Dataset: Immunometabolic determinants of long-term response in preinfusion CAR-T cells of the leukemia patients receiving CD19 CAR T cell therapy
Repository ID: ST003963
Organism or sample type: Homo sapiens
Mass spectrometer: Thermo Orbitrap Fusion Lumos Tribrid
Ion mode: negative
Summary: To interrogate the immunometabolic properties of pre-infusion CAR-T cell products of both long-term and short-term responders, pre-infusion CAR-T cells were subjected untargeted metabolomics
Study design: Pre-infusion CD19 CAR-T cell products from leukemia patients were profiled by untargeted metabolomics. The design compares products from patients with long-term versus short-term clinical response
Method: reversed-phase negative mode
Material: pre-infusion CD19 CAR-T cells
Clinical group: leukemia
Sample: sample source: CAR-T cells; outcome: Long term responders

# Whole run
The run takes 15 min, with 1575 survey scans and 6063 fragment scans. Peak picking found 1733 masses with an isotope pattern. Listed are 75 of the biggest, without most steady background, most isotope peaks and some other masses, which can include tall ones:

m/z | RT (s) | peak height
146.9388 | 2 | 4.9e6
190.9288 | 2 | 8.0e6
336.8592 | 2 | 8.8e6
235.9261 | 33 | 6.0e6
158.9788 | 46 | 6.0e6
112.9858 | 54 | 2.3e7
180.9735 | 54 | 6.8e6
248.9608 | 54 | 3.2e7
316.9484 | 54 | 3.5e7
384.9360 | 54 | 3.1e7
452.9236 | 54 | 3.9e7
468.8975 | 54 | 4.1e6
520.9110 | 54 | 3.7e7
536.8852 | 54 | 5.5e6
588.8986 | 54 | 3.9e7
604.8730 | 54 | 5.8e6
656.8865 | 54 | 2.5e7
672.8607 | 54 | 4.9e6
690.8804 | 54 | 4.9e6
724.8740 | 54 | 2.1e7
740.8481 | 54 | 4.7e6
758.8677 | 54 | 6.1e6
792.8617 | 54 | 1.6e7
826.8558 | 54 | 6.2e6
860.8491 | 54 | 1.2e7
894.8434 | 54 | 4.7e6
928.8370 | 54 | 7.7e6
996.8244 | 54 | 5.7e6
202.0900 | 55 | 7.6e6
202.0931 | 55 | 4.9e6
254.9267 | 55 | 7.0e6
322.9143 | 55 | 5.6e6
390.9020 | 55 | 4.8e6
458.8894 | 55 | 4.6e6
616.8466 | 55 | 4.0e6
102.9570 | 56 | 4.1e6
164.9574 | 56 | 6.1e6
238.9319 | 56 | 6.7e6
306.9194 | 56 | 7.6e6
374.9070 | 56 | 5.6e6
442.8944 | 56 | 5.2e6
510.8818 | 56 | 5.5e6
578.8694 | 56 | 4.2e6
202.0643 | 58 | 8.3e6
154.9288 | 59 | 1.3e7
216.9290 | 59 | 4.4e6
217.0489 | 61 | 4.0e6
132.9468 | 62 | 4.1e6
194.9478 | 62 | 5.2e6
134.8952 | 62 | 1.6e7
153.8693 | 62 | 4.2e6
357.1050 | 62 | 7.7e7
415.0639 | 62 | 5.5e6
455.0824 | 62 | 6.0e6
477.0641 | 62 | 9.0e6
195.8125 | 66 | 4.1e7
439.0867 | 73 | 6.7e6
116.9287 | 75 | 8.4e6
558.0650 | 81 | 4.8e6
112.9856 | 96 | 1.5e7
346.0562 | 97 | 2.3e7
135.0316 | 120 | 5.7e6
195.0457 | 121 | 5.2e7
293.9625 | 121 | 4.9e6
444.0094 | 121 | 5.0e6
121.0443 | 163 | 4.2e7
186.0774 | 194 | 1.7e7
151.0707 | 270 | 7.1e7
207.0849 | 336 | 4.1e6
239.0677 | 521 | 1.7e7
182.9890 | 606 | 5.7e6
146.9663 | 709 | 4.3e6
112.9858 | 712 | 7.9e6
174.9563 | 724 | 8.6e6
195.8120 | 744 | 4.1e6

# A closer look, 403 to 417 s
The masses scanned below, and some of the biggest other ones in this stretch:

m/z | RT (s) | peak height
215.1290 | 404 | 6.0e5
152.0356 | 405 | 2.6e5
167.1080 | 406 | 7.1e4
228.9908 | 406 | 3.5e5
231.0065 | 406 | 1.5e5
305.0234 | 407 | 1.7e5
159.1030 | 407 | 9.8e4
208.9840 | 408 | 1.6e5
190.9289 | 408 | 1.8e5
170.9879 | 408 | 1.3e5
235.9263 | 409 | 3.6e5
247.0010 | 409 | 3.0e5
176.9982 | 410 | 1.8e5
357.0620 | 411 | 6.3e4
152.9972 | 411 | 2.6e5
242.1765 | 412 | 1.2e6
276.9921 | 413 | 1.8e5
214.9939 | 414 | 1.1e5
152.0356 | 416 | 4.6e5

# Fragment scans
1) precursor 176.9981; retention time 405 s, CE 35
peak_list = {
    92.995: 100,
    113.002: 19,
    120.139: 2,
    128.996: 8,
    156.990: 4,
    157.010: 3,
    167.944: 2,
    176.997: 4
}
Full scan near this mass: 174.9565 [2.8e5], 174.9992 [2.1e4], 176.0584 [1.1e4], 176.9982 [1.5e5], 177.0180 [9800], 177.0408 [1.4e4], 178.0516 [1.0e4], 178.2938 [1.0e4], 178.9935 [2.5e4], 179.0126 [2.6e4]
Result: Composition C4H2F5O2-; not identified further. Confidence 0.99.
Peak assignments: m/z 92.995 C3F3-; m/z 113.002 C3HF4-; m/z 128.996 C3HF4O-; m/z 176.997 C4H2F5O2- precursor

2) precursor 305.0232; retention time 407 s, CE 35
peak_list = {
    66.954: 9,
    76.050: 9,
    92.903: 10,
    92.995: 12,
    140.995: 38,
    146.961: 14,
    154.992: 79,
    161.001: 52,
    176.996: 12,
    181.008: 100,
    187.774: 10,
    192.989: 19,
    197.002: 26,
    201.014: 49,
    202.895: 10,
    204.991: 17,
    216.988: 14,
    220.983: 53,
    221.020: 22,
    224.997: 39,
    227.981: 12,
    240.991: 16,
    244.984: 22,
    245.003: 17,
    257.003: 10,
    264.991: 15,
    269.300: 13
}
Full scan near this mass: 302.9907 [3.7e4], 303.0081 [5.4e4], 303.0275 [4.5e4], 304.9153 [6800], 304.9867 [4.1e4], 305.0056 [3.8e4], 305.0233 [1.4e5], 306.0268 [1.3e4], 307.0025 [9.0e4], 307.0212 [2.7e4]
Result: Likely salt cluster ion: C8H12O8Na3-. A better scan would help confirm this. Confidence 0.94.

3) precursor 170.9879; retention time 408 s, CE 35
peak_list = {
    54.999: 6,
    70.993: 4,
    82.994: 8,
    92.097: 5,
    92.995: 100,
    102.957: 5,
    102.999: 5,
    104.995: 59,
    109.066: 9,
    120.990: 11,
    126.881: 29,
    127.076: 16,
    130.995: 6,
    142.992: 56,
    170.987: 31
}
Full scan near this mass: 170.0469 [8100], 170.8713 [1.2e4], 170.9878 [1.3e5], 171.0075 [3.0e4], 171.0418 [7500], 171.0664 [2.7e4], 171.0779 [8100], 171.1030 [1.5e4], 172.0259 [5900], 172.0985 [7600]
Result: Ion formula probably C5F5O-. Confidence 0.82.
Peak assignments: m/z 54.999 C3F-; m/z 70.993 C3FO-; m/z 82.994 C4FO-; m/z 92.995 C3F3-; m/z 104.995 C4F3-; m/z 120.990 C4F3O-; m/z 142.992 C4F5-; m/z 170.987 C5F5O- precursor
Structure candidates for C5HF5O [M-H]-, most likely first: 0.07 3,4,4,5,5-pentafluorocyclopent-2-en-1-one, O=C1C=C(F)C(F)(F)C1(F)F; 0.04 2,3,4,5,6-pentafluoro-2H-pyran, FC1=C(F)C(F)=C(F)C(F)O1; 0.04 O=C1C(F)=CC(F)(F)C1(F)F (in silico); 0.85 none of these

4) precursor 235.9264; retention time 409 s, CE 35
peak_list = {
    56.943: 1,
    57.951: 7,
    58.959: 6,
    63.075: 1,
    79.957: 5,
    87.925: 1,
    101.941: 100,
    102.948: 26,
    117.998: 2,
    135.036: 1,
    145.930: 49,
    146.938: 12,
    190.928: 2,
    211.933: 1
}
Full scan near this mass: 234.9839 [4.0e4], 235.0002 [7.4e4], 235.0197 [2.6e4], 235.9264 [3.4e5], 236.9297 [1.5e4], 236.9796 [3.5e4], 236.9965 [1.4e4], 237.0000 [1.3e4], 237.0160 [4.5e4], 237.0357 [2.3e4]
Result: Likely inorganic or metal-containing ion. Confidence 0.80.

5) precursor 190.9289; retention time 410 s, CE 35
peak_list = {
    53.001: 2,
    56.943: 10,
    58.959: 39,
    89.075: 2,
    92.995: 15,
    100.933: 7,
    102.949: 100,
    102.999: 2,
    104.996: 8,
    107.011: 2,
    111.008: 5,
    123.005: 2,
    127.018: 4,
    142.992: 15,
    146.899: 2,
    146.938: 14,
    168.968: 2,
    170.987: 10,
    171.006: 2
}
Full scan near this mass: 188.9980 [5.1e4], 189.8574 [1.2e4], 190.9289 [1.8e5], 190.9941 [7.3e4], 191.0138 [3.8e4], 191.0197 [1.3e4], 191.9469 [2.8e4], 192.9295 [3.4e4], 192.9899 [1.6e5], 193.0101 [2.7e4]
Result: Likely inorganic or metal-containing ion. Confidence 0.80.

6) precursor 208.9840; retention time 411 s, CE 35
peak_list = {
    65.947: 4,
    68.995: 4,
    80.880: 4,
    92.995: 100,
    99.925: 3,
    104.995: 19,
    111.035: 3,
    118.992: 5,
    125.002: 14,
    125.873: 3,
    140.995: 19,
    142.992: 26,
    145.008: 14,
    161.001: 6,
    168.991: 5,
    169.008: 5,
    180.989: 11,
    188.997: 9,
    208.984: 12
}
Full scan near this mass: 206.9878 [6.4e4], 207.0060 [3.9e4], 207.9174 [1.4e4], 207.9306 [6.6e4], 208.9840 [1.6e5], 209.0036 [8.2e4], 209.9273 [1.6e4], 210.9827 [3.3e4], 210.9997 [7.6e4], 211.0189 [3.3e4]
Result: Ion C5F7O-, likely [M-H]- of C5HF7O; structure open. Confidence 0.81.
Peak assignments: m/z 92.995 C3F3-; m/z 104.995 C4F3-; m/z 118.992 C2F5-; m/z 142.992 C4F5-; m/z 180.989 C4F7-; m/z 208.984 C5F7O- precursor

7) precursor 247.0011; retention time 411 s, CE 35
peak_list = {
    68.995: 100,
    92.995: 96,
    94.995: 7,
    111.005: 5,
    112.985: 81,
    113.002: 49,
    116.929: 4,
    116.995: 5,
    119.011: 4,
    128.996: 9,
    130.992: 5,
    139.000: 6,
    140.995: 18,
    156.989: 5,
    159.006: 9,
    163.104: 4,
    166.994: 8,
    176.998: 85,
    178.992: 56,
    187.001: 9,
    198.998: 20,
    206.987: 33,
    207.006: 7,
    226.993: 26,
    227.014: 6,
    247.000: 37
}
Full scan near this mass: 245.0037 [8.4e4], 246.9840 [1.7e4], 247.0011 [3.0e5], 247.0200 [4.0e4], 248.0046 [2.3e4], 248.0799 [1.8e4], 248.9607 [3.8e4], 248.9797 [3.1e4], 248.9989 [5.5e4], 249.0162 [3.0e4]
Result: Ion C8H2F7O-, likely [M-H]- of C8H3F7O; structure open. A better scan would help confirm this. Confidence 0.86.
Peak assignments: m/z 68.995 CF3-; m/z 92.995 C3F3-; m/z 116.995 C5F3-; m/z 119.011 C5H2F3-; m/z 178.992 C7F5-; m/z 226.993 C8HF6O-; m/z 247.000 C8H2F7O- precursor
Structure candidates for C8H3F7O [M-H]-, most likely first: 0.08 4-fluoro-3,5-bis(trifluoromethyl)phenol, Oc1cc(C(F)(F)F)c(F)c(C(F)(F)F)c1; 0.06 2-fluoro-3,5-bis(trifluoromethyl)phenol, Oc1cc(C(F)(F)F)cc(C(F)(F)F)c1F; 0.06 3-fluoro-4,5-bis(trifluoromethyl)phenol, Oc1cc(F)c(C(F)(F)F)c(C(F)(F)F)c1; 0.04 2-fluoro-3,4-bis(trifluoromethyl)phenol, Oc1ccc(C(F)(F)F)c(C(F)(F)F)c1F; 0.04 3-fluoro-2,5-bis(trifluoromethyl)phenol, Oc1cc(C(F)(F)F)cc(F)c1C(F)(F)F; 0.72 none of these

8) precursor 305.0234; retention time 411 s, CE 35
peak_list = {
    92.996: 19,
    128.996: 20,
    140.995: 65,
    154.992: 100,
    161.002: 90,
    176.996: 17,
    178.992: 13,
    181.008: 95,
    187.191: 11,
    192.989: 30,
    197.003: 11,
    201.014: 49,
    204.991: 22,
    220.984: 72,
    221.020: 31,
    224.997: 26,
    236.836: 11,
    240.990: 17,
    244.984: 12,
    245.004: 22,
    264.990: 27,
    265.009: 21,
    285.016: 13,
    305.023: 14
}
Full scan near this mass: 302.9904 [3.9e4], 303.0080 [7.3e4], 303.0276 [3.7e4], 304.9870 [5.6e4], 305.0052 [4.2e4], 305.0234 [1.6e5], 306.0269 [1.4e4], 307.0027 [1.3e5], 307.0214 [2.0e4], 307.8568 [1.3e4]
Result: Likely salt cluster ion: C8H12O8Na3-. A better scan would help confirm this. Confidence 0.94.

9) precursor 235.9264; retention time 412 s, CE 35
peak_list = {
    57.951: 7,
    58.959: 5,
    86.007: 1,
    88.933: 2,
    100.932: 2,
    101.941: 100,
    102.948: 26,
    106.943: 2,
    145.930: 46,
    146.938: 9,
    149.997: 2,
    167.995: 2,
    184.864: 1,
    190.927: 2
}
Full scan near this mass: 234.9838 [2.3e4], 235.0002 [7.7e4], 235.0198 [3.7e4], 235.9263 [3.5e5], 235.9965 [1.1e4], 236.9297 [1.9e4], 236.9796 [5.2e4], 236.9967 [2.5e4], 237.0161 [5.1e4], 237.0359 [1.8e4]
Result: Likely inorganic or metal-containing ion. Confidence 0.80.

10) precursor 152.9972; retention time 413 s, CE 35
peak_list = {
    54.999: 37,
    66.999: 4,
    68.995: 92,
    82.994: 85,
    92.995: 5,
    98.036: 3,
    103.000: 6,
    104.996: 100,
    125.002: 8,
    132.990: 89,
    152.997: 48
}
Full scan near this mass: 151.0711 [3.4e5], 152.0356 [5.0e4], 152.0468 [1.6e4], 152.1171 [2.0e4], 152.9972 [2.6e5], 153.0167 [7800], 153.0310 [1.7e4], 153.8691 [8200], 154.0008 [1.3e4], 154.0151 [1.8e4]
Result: Composition C5HF4O-; not identified further. Confidence 0.97.
Peak assignments: m/z 54.999 C3F-; m/z 66.999 C4F-; m/z 68.995 CF3-; m/z 82.994 C4FO-; m/z 92.995 C3F3-; m/z 103.000 C4HF2O-; m/z 104.996 C4F3-; m/z 125.002 C4HF4-; m/z 132.990 C5F3O-; m/z 152.997 C5HF4O- precursor

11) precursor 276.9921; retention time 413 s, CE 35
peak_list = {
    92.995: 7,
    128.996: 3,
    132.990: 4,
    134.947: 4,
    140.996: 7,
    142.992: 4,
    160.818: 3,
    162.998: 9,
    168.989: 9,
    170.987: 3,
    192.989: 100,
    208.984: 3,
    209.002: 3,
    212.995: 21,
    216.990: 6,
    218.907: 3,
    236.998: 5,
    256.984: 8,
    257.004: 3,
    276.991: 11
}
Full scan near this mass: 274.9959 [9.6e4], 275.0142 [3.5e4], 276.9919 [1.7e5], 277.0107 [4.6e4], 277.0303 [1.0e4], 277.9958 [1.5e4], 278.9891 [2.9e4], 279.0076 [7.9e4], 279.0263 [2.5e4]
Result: Ion formula probably C6H4F6NaO4-. This ion alone may not settle the call. Confidence 0.77.
Peak assignments: m/z 140.996 C4H3FNaO3-; m/z 168.989 C3H2F4NaO2-; m/z 192.989 C5H2F4NaO2-; m/z 212.995 C5H3F5NaO2-; m/z 216.990 C4H3F5NaO3-; m/z 236.998 C6H3F6O3-; m/z 256.984 C6H3F5NaO4-; m/z 276.991 C6H4F6NaO4- precursor

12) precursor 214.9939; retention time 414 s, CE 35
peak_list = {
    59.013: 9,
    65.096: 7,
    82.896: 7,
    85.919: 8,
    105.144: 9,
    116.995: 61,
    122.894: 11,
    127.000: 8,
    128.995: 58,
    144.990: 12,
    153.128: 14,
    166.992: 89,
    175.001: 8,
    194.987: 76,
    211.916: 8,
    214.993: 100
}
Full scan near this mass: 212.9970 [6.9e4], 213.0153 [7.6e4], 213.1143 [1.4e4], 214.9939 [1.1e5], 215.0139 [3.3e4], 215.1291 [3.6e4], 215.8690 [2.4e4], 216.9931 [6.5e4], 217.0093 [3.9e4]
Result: Ion C7HF6O-, likely [M-H]- of C7H2F6O; structure open. Confidence 0.96. Likely class: Benzene and substituted derivatives.
Peak assignments: m/z 116.995 C5F3-; m/z 166.992 C6F5-; m/z 194.987 C7F5O-; m/z 214.993 C7HF6O- precursor
Structure candidates for C7H2F6O [M-H]-, most likely first: 0.17 4-(difluoromethyl)-2,3,5,6-tetrafluorophenol, Oc1c(F)c(F)c(C(F)F)c(F)c1F; 0.13 2,3,6-trifluoro-4-(trifluoromethyl)phenol, Oc1c(F)cc(C(F)(F)F)c(F)c1F; 0.04 2-(difluoromethyl)-3,4,5,6-tetrafluorophenol, Oc1c(F)c(F)c(F)c(F)c1C(F)F; 0.04 2,3,6-trifluoro-5-(trifluoromethyl)phenol, Oc1c(F)c(F)cc(C(F)(F)F)c1F; 0.04 2,3,4-trifluoro-5-(trifluoromethyl)phenol, Oc1cc(C(F)(F)F)c(F)c(F)c1F; 0.58 none of these

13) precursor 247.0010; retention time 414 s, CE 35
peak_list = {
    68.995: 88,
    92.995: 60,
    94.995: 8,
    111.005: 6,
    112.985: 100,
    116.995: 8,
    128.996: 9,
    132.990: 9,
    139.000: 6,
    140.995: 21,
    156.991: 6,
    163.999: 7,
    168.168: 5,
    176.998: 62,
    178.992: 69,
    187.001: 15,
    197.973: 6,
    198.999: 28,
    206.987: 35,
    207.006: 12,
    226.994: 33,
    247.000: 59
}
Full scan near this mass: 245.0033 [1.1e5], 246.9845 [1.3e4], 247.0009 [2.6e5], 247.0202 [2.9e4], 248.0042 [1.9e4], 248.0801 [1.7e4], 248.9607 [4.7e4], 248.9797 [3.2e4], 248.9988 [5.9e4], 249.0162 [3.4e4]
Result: Ion C8H2F7O-, likely [M-H]- of C8H3F7O; structure open. A better scan would help confirm this. Confidence 0.86.
Peak assignments: m/z 68.995 CF3-; m/z 92.995 C3F3-; m/z 116.995 C5F3-; m/z 132.990 C5F3O-; m/z 226.994 C8HF6O-; m/z 247.000 C8H2F7O- precursor
Structure candidates for C8H3F7O [M-H]-, most likely first: 0.08 4-fluoro-3,5-bis(trifluoromethyl)phenol, Oc1cc(C(F)(F)F)c(F)c(C(F)(F)F)c1; 0.06 2-fluoro-3,5-bis(trifluoromethyl)phenol, Oc1cc(C(F)(F)F)cc(C(F)(F)F)c1F; 0.06 3-fluoro-4,5-bis(trifluoromethyl)phenol, Oc1cc(F)c(C(F)(F)F)c(C(F)(F)F)c1; 0.04 2-fluoro-3,4-bis(trifluoromethyl)phenol, Oc1ccc(C(F)(F)F)c(C(F)(F)F)c1F; 0.04 3-fluoro-2,5-bis(trifluoromethyl)phenol, Oc1cc(C(F)(F)F)cc(F)c1C(F)(F)F; 0.72 none of these

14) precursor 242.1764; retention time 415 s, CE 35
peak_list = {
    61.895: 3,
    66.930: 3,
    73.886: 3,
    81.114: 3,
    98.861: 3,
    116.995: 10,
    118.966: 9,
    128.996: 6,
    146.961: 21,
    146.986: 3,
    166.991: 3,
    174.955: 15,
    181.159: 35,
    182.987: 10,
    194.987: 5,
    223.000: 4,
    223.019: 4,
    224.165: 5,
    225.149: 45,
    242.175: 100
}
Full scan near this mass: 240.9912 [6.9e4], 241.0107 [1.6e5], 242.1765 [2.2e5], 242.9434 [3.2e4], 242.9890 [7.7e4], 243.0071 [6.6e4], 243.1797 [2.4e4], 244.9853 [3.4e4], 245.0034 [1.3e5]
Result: Ion C13H24NO3-, likely [M-H]- of C13H25NO3; structure open. Confidence 0.98. Likely class: Fatty Acyls.
Peak assignments: m/z 181.159 C12H21O-; m/z 224.165 C13H22NO2-; m/z 225.149 C13H21O3-; m/z 242.175 C13H24NO3- precursor
Structure candidates for C13H25NO3 [M-H]-, most likely first: 0.19 13-amino-13-oxotridecanoic acid, NC(=O)CCCCCCCCCCCC(=O)O (in silico); 0.81 none of these

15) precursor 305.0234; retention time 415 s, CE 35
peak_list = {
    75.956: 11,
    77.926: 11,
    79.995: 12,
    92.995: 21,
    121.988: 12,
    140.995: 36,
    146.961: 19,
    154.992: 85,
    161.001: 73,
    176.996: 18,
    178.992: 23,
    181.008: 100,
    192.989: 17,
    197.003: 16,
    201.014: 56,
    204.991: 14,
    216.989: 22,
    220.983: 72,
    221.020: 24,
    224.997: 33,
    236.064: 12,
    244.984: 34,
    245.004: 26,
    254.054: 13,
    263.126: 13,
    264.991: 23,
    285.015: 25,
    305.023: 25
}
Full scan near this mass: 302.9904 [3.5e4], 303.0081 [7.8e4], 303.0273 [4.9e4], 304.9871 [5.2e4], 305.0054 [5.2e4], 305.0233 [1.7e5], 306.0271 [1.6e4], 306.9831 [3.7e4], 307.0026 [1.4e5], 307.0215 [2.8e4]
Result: Likely salt cluster ion: C8H12O8Na3-. A better scan would help confirm this. Confidence 0.95.

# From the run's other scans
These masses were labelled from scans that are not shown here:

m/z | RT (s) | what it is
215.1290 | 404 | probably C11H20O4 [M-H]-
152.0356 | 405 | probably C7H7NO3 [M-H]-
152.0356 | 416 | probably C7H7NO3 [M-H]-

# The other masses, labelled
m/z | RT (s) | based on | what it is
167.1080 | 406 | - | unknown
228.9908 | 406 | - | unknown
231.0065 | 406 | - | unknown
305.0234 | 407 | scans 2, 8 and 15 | probably a salt cluster ion
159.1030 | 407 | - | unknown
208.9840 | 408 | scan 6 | probably C5HF7O [M-H]-
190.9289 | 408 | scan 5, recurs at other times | probably an inorganic or metal-containing ion (perhaps background, or a peak's tail)
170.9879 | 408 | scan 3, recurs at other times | tentatively C5F5O- (perhaps background, or a peak's tail)
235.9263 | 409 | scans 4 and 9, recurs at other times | probably an inorganic or metal-containing ion (perhaps background, or a peak's tail)
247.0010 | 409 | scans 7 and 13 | probably C8H3F7O [M-H]-
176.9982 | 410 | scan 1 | C4H2F5O2-
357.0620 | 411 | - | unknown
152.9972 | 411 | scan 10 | C5HF4O-
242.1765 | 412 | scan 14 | probably C13H25NO3 [M-H]-
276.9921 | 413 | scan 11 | tentatively C6H4F6NaO4-
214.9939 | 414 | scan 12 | probably C7H2F6O [M-H]-